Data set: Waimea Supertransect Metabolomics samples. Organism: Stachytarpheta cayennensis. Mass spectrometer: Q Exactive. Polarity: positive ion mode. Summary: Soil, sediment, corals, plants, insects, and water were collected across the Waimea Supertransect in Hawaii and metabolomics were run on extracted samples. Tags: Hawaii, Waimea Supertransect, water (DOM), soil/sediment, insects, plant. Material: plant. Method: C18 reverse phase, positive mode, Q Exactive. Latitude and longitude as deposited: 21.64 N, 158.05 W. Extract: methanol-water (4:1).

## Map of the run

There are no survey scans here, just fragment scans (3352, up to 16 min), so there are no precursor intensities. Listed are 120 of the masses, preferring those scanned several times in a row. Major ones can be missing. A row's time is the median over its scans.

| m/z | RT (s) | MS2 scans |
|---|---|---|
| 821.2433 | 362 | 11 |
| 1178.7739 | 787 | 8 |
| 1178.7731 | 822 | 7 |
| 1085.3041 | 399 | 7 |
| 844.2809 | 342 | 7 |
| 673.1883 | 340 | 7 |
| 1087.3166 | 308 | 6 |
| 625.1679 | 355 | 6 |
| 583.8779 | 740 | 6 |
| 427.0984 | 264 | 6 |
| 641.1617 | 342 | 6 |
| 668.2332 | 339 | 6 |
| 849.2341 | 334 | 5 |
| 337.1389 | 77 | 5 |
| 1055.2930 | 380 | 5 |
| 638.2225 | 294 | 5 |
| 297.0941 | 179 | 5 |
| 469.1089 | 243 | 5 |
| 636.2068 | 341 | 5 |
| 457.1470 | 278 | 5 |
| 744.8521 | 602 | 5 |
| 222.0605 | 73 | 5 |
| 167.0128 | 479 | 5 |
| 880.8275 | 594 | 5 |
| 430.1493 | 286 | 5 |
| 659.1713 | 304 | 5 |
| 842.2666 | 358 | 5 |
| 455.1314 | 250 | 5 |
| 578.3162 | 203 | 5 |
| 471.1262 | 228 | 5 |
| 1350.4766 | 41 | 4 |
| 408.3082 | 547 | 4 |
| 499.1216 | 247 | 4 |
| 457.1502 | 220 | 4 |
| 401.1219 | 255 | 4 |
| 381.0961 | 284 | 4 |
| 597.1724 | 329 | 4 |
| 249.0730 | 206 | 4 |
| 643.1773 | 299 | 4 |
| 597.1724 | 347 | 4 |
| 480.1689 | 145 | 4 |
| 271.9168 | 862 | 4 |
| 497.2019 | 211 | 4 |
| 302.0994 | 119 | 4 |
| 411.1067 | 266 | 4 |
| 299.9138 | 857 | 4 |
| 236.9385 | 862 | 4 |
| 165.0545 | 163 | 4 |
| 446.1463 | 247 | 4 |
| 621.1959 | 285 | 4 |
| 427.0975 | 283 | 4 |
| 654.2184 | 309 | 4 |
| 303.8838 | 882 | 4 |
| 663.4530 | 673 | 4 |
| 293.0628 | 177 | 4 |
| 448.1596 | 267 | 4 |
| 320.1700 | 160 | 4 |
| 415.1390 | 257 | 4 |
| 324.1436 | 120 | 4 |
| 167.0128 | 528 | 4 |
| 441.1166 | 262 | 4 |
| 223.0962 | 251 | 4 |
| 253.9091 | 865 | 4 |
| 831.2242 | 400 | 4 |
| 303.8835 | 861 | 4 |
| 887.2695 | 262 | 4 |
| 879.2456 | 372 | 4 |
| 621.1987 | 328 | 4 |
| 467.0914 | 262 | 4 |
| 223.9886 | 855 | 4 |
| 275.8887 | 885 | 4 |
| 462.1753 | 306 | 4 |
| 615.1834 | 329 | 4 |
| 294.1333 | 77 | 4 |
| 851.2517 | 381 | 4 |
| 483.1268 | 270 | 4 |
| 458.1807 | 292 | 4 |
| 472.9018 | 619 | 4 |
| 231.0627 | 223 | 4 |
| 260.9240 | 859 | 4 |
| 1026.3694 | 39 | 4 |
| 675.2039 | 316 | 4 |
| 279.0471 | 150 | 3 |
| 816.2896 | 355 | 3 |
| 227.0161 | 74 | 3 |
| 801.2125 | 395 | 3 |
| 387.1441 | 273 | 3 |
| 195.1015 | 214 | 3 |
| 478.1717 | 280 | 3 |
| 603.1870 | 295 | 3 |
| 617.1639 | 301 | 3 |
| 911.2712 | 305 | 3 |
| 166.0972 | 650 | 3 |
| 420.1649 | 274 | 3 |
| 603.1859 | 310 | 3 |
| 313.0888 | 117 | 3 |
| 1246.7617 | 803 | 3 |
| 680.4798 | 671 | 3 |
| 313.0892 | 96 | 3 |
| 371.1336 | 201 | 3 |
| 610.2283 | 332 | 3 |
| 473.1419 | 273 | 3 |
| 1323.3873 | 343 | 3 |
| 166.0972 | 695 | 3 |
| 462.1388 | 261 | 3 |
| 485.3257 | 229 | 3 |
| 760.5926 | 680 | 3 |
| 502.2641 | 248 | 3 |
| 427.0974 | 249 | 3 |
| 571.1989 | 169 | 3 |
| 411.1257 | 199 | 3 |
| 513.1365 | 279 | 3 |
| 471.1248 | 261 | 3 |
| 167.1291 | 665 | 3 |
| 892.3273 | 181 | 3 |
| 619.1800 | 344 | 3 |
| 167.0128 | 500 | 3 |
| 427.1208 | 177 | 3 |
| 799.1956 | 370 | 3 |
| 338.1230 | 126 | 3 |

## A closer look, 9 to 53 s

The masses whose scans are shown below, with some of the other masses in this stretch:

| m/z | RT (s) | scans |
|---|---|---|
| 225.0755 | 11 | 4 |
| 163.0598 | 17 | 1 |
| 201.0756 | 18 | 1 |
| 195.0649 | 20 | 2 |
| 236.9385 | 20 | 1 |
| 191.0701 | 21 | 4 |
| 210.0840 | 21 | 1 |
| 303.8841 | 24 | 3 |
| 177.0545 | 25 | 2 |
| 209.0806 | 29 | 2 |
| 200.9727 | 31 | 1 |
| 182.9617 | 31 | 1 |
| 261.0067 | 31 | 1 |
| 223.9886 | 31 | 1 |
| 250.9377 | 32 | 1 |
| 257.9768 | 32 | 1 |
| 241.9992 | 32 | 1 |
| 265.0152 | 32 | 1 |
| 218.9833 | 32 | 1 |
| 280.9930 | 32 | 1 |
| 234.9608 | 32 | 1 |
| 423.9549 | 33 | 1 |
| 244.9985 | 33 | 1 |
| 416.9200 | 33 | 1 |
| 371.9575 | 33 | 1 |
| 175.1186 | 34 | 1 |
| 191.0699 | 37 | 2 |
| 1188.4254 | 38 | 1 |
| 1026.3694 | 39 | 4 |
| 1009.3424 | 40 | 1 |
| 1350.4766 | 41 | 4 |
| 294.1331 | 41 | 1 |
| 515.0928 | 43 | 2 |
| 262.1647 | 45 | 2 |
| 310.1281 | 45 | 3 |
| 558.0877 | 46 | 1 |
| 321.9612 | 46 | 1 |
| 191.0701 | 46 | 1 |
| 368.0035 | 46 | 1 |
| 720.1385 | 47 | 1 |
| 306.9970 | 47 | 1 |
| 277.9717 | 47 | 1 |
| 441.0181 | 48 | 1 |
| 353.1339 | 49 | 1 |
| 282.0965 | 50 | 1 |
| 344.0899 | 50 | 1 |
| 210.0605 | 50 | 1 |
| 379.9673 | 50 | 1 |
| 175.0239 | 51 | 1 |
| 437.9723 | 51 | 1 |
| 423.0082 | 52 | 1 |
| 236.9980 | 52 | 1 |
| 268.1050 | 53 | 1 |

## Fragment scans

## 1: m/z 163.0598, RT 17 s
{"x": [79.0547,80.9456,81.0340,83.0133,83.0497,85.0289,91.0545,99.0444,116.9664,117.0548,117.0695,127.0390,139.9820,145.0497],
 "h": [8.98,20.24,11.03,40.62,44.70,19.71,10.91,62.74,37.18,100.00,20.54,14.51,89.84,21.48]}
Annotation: The ion is C6H11O5+.
Peak formulas, by exact mass: 145.0497 C6H9O4+ | 127.0390 C6H7O3+ | 117.0548 C5H9O3+ | 99.0444 C5H7O2+ | 85.0289 C4H5O2+ | 83.0497 C5H7O+ | 83.0133 C4H3O2+ | 81.0340 C5H5O+

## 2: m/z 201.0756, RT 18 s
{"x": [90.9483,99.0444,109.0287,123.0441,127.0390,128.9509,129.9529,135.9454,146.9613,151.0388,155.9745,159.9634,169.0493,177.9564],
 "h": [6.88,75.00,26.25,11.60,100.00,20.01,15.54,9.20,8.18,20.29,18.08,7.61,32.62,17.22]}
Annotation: Ion C9H13O5+, likely [M+H]+ of C9H12O5; structure open.
Peak formulas, by exact mass: 169.0493 C8H9O4+ | 151.0388 C8H7O3+ | 127.0390 C6H7O3+ | 123.0441 C7H7O2+ | 109.0287 C6H5O2+ | 99.0444 C5H7O2+

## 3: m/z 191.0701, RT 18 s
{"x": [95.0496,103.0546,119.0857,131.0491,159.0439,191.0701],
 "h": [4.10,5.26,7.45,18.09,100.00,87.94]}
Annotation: Level 3: related to the [M+H-H2O]+ ion of Sinapyl alcohol, COc1cc(C=CCO)cc(OC)c1O, with -H2 (-2.0157 Da). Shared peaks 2, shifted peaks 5. That gives C11H11O3+. The formula is firmer than the structure.
Peak formulas, by exact mass: 191.0701 C11H11O3+ precursor | 159.0439 C10H7O2+ | 131.0491 C9H7O+ | 119.0857 C9H11+ | 103.0546 C8H7+ | 95.0496 C6H7O+

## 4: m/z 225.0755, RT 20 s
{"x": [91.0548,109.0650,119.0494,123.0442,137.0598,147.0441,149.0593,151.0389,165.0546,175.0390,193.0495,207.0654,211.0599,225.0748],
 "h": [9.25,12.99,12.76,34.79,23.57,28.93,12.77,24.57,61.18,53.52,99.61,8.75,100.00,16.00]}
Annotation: The ion is C11H13O5+.
Peak formulas, by exact mass: 225.0748 C11H13O5+ precursor | 211.0599 C10H11O5+ | 207.0654 C11H11O4+ | 193.0495 C10H9O4+ | 175.0390 C10H7O3+ | 165.0546 C9H9O3+ | 151.0389 C8H7O3+ | 149.0593 C9H9O2+ | 147.0441 C9H7O2+ | 137.0598 C8H9O2+ | 123.0442 C7H7O2+ | 119.0494 C8H7O+ | 109.0650 C7H9O+ | 91.0548 C7H7+

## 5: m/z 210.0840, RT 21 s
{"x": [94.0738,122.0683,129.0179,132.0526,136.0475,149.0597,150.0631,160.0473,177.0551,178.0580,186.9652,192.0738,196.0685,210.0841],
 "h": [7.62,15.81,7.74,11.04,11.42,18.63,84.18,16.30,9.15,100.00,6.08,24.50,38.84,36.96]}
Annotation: The ion is C11H13O4+. The selected precursor is its M+1 isotope peak.

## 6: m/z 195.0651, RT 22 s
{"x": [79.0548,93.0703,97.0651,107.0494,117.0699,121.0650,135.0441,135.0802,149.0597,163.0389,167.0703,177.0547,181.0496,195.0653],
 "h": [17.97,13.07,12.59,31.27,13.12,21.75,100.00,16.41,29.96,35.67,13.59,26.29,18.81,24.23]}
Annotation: The ion is C10H11O4+.
Peak formulas, by exact mass: 195.0653 C10H11O4+ precursor | 181.0496 C9H9O4+ | 177.0547 C10H9O3+ | 167.0703 C9H11O3+ | 163.0389 C9H7O3+ | 149.0597 C9H9O2+ | 135.0441 C8H7O2+ | 121.0650 C8H9O+ | 117.0699 C9H9+ | 107.0494 C7H7O+ | 97.0651 C6H9O+ | 93.0703 C7H9+ | 79.0548 C6H7+

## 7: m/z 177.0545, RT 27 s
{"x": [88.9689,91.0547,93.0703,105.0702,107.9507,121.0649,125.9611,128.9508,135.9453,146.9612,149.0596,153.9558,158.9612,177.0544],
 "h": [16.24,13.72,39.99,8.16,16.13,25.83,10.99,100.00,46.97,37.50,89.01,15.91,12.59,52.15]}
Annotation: Tentative composition C10H9O3+. Some main peaks are unassigned, so the spectrum may be mixed.

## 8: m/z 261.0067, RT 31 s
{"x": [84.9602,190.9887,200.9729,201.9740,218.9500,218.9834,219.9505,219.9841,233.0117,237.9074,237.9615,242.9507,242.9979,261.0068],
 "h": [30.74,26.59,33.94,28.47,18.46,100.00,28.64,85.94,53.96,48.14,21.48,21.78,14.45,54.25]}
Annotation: Likely inorganic or metal-containing ion.

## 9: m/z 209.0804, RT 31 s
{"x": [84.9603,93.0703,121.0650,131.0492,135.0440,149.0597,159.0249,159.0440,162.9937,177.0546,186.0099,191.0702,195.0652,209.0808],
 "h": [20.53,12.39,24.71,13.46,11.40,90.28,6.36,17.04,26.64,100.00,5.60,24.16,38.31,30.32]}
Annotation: The ion is C11H13O4+.
Peak formulas, by exact mass: 209.0808 C11H13O4+ precursor | 195.0652 C10H11O4+ | 191.0702 C11H11O3+ | 177.0546 C10H9O3+ | 159.0440 C10H7O2+ | 149.0597 C9H9O2+ | 135.0440 C8H7O2+ | 131.0492 C9H7O+ | 121.0650 C8H9O+ | 93.0703 C7H9+

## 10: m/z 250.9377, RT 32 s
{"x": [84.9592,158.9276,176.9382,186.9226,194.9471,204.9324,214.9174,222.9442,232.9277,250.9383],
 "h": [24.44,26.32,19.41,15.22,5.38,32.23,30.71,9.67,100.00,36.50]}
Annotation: Likely inorganic or metal-containing ion.

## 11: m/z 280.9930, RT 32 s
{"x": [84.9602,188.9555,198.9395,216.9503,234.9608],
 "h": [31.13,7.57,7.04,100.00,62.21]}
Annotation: Likely inorganic or metal-containing ion.

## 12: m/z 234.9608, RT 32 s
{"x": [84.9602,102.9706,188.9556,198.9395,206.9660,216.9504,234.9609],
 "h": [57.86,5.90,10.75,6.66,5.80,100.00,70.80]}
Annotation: Likely inorganic or metal-containing ion.

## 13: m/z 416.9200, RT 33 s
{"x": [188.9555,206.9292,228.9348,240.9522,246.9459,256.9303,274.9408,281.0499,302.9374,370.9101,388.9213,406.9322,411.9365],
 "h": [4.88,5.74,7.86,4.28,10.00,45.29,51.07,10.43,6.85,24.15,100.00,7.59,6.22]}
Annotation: Likely inorganic or metal-containing ion.

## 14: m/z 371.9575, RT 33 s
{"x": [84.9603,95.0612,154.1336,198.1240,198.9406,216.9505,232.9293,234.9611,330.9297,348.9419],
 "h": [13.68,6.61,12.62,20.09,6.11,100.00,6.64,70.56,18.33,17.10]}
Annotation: Likely inorganic or metal-containing ion.

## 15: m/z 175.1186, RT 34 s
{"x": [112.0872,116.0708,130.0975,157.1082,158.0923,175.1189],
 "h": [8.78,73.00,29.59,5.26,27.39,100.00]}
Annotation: Likely Arginine, NC(N)=NCCCC(N)C(=O)O (C6H14N4O2, [M+H]+).
Candidates for C6H14N4O2 [M+H]+, with the chance of each: Arginine, NC(N)=NCCCC(N)C(=O)O (0.87) | something else (0.13)
Peak formulas, by exact mass: 175.1189 C6H15N4O2+ precursor | 158.0923 C6H12N3O2+ | 157.1082 C6H13N4O+ | 130.0975 C5H12N3O+ | 116.0708 C5H10NO2+ (piece *CCCC(N)C(=O)O) | 112.0872 C5H10N3+

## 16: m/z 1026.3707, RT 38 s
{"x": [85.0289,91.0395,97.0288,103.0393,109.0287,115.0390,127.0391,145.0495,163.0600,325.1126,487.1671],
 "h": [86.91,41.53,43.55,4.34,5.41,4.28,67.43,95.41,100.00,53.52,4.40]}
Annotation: Fragments with one fitting formula: 127.0391 C6H7O3+, 109.0287 C6H5O2+, 97.0288 C5H5O2+, 91.0395 C3H7O3+, 85.0289 C4H5O2+.

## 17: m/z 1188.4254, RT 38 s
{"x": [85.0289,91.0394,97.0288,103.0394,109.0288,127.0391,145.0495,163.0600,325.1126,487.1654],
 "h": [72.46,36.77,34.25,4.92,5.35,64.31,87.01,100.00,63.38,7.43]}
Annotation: Fragments with one fitting formula: 127.0391 C6H7O3+, 109.0288 C6H5O2+, 97.0288 C5H5O2+, 91.0394 C3H7O3+, 85.0289 C4H5O2+.

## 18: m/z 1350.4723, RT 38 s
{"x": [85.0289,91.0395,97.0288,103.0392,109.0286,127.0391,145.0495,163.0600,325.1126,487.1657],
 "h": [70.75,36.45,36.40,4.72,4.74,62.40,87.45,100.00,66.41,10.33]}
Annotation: Fragments with one fitting formula: 127.0391 C6H7O3+, 97.0288 C5H5O2+, 91.0395 C3H7O3+, 85.0289 C4H5O2+.

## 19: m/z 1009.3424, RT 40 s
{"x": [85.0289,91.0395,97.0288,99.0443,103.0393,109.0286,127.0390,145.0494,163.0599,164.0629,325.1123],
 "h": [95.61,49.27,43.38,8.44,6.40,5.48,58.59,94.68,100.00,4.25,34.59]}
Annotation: Fragments with one fitting formula: 127.0390 C6H7O3+, 109.0286 C6H5O2+, 103.0393 C4H7O3+, 99.0443 C5H7O2+, 97.0288 C5H5O2+, 91.0395 C3H7O3+, 85.0289 C4H5O2+.

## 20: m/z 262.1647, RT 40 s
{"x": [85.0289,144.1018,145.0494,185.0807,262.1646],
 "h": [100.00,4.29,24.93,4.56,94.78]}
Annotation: Level 3: CAR 5:0;O | C12H23NO5 | [M+H]+. The places of the oxygens and of any double bond are not determined.
Peak formulas, by exact mass: 262.1646 C12H24NO5+ precursor | 185.0807 C9H13O4+ | 145.0494 C6H9O4+ | 144.1018 C7H14NO2+ | 85.0289 C4H5O2+

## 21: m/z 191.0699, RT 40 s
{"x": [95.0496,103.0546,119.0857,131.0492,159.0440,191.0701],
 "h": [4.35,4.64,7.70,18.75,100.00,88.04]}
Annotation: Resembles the [M+H-H2O]+ spectrum of Sinapyl alcohol (COc1cc(C=CCO)cc(OC)c1O, m/z 193.0859); the precursor differs by -H2. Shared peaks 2, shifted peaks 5. That gives C11H11O3+. The link is tentative.
Peak formulas, by exact mass: 191.0701 C11H11O3+ precursor | 159.0440 C10H7O2+ | 131.0492 C9H7O+ | 119.0857 C9H11+ | 103.0546 C8H7+ | 95.0496 C6H7O+

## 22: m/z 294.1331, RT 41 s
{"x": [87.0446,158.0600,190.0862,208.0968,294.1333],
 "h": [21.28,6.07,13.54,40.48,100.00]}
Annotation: The ion is C15H20NO5+.
Peak formulas, by exact mass: 294.1333 C15H20NO5+ precursor | 208.0968 C11H14NO3+ | 190.0862 C11H12NO2+ | 158.0600 C10H8NO+ | 87.0446 C4H7O2+

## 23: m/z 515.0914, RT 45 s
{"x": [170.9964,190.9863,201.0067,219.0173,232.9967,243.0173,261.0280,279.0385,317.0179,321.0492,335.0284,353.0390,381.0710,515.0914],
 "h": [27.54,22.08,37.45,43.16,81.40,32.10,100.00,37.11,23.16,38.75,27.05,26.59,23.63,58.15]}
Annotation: Precursor loses C6H10O5 to 353.0390, C6H12O6 to 335.0284, C12H20O10 to 190.9863.

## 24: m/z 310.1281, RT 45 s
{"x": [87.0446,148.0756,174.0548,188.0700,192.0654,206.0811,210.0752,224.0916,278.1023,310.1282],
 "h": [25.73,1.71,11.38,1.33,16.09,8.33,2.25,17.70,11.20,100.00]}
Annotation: Ion C15H20NO6+, likely [M+H]+ of C15H19NO6; structure open.
Peak formulas, by exact mass: 310.1282 C15H20NO6+ precursor | 278.1023 C14H16NO5+ | 224.0916 C11H14NO4+ | 206.0811 C11H12NO3+ | 192.0654 C10H10NO3+ | 188.0700 C11H10NO2+ | 174.0548 C10H8NO2+ | 148.0756 C9H10NO+ | 87.0446 C4H7O2+

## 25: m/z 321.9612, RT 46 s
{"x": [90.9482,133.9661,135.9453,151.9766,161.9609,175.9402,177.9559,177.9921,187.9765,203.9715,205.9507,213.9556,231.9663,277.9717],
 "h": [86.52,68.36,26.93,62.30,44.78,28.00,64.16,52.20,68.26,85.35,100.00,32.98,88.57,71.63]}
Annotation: Likely inorganic or metal-containing ion.

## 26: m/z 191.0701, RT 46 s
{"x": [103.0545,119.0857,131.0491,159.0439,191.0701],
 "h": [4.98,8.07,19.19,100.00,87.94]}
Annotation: The ion is C11H11O3+.
Peak formulas, by exact mass: 191.0701 C11H11O3+ precursor | 159.0439 C10H7O2+ | 131.0491 C9H7O+ | 119.0857 C9H11+ | 103.0545 C8H7+

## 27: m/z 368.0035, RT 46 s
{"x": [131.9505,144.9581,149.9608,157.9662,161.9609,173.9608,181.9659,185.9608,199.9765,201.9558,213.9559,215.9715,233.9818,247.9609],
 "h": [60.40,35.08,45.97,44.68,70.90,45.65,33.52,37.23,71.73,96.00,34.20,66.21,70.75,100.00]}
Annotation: Likely inorganic or metal-containing ion.

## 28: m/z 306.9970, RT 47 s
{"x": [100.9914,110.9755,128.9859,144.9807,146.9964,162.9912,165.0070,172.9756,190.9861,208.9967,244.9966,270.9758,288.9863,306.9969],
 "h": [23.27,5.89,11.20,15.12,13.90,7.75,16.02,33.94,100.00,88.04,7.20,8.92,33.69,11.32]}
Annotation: Likely calcium adduct ion: CaC8H11O10+.

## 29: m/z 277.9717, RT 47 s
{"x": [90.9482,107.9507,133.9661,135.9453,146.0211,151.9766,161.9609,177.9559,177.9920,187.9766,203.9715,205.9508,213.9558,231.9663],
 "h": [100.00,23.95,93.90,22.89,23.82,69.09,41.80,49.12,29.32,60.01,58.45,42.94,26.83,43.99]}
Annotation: Likely inorganic or metal-containing ion.

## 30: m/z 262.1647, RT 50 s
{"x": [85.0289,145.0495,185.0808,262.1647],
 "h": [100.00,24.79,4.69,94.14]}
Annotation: acylcarnitine; CAR 5:0;O; C12H23NO5; [M+H]+.
Peak formulas, by exact mass: 262.1647 C12H24NO5+ precursor | 185.0808 C9H13O4+ | 145.0495 C6H9O4+ | 85.0289 C4H5O2+

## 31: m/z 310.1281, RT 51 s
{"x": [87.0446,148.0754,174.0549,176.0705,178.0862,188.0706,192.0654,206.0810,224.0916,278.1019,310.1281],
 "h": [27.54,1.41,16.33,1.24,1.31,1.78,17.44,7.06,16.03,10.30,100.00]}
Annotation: Ion C15H20NO6+, likely [M+H]+ of C15H19NO6; structure open.
Peak formulas, by exact mass: 310.1281 C15H20NO6+ precursor | 278.1019 C14H16NO5+ | 224.0916 C11H14NO4+ | 206.0810 C11H12NO3+ | 192.0654 C10H10NO3+ | 188.0706 C11H10NO2+ | 178.0862 C10H12NO2+ | 176.0705 C10H10NO2+ | 174.0549 C10H8NO2+ | 148.0754 C9H10NO+ | 87.0446 C4H7O2+

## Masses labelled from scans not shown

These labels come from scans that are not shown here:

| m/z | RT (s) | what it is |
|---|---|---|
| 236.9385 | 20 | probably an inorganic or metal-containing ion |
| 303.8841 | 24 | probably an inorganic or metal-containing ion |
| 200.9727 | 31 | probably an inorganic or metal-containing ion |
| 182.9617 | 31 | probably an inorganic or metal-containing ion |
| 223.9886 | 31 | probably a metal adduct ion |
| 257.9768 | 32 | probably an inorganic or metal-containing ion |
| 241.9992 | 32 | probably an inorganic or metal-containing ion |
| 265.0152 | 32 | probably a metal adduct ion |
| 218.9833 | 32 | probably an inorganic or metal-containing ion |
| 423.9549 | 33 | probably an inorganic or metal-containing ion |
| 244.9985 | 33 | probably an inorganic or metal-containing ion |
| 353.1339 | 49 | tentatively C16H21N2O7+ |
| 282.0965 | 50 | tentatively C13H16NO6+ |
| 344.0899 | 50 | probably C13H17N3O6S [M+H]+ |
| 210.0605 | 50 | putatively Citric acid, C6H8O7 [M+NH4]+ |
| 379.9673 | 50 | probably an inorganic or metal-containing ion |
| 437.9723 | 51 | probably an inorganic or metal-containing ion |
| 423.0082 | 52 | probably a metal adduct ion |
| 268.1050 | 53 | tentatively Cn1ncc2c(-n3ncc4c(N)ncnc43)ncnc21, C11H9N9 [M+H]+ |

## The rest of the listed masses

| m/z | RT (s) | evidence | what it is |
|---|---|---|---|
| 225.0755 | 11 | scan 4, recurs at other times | C11H13O5+ (perhaps background, or a peak's tail) |
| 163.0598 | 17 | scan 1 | C6H11O5+ |
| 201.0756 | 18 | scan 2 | probably C9H12O5 [M+H]+ |
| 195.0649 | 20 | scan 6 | C10H11O4+ |
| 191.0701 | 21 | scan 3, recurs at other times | C11H11O3+ (perhaps background, or a peak's tail) |
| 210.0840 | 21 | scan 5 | perhaps an isotope peak of C11H13O4+ |
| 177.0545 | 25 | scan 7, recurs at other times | tentatively C10H9O3+ (the spectrum may be mixed) (perhaps background, or a peak's tail) |
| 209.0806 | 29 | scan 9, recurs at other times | C11H13O4+ (perhaps background, or a peak's tail) |
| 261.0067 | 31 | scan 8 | probably an inorganic or metal-containing ion |
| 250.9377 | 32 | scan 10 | probably an inorganic or metal-containing ion |
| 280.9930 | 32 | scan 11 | probably an inorganic or metal-containing ion |
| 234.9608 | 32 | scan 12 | probably an inorganic or metal-containing ion |
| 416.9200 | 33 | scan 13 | probably an inorganic or metal-containing ion |
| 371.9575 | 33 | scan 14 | probably an inorganic or metal-containing ion |
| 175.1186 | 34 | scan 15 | likely Arginine, C6H14N4O2 [M+H]+ |
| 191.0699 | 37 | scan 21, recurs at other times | C11H11O3+ (perhaps background, or a peak's tail) |
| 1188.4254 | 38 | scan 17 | not assigned |
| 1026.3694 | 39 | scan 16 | not assigned |
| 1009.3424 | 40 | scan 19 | not assigned |
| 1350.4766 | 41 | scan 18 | not assigned |
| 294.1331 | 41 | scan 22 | C15H20NO5+ |
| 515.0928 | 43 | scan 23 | not assigned |
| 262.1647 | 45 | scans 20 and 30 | CAR 5:0;O, C12H23NO5 [M+H]+ |
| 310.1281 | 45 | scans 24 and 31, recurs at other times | probably C15H19NO6 [M+H]+ (perhaps background, or a peak's tail) |
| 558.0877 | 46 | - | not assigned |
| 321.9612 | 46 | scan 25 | probably an inorganic or metal-containing ion |
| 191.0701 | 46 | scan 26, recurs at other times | C11H11O3+ (perhaps background, or a peak's tail) |
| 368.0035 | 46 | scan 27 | probably an inorganic or metal-containing ion |
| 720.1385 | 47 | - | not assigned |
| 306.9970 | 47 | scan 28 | probably a calcium adduct ion |
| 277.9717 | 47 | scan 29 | probably an inorganic or metal-containing ion |
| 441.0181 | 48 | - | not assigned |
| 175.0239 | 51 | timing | probably [M+H-H2O]+ of the molecule that gives 210.0605 (putatively Citric acid) |
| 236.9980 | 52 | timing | probably [M+2Na-H]+ of the molecule that gives 210.0605 (putatively Citric acid) |

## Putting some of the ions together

- At 50 s, 3 masses probably come from one molecule, putatively Citric acid (C6H8O7): 210.0605 [M+NH4]+, 175.0239 [M+H-H2O]+ and 236.9980 [M+2Na-H]+.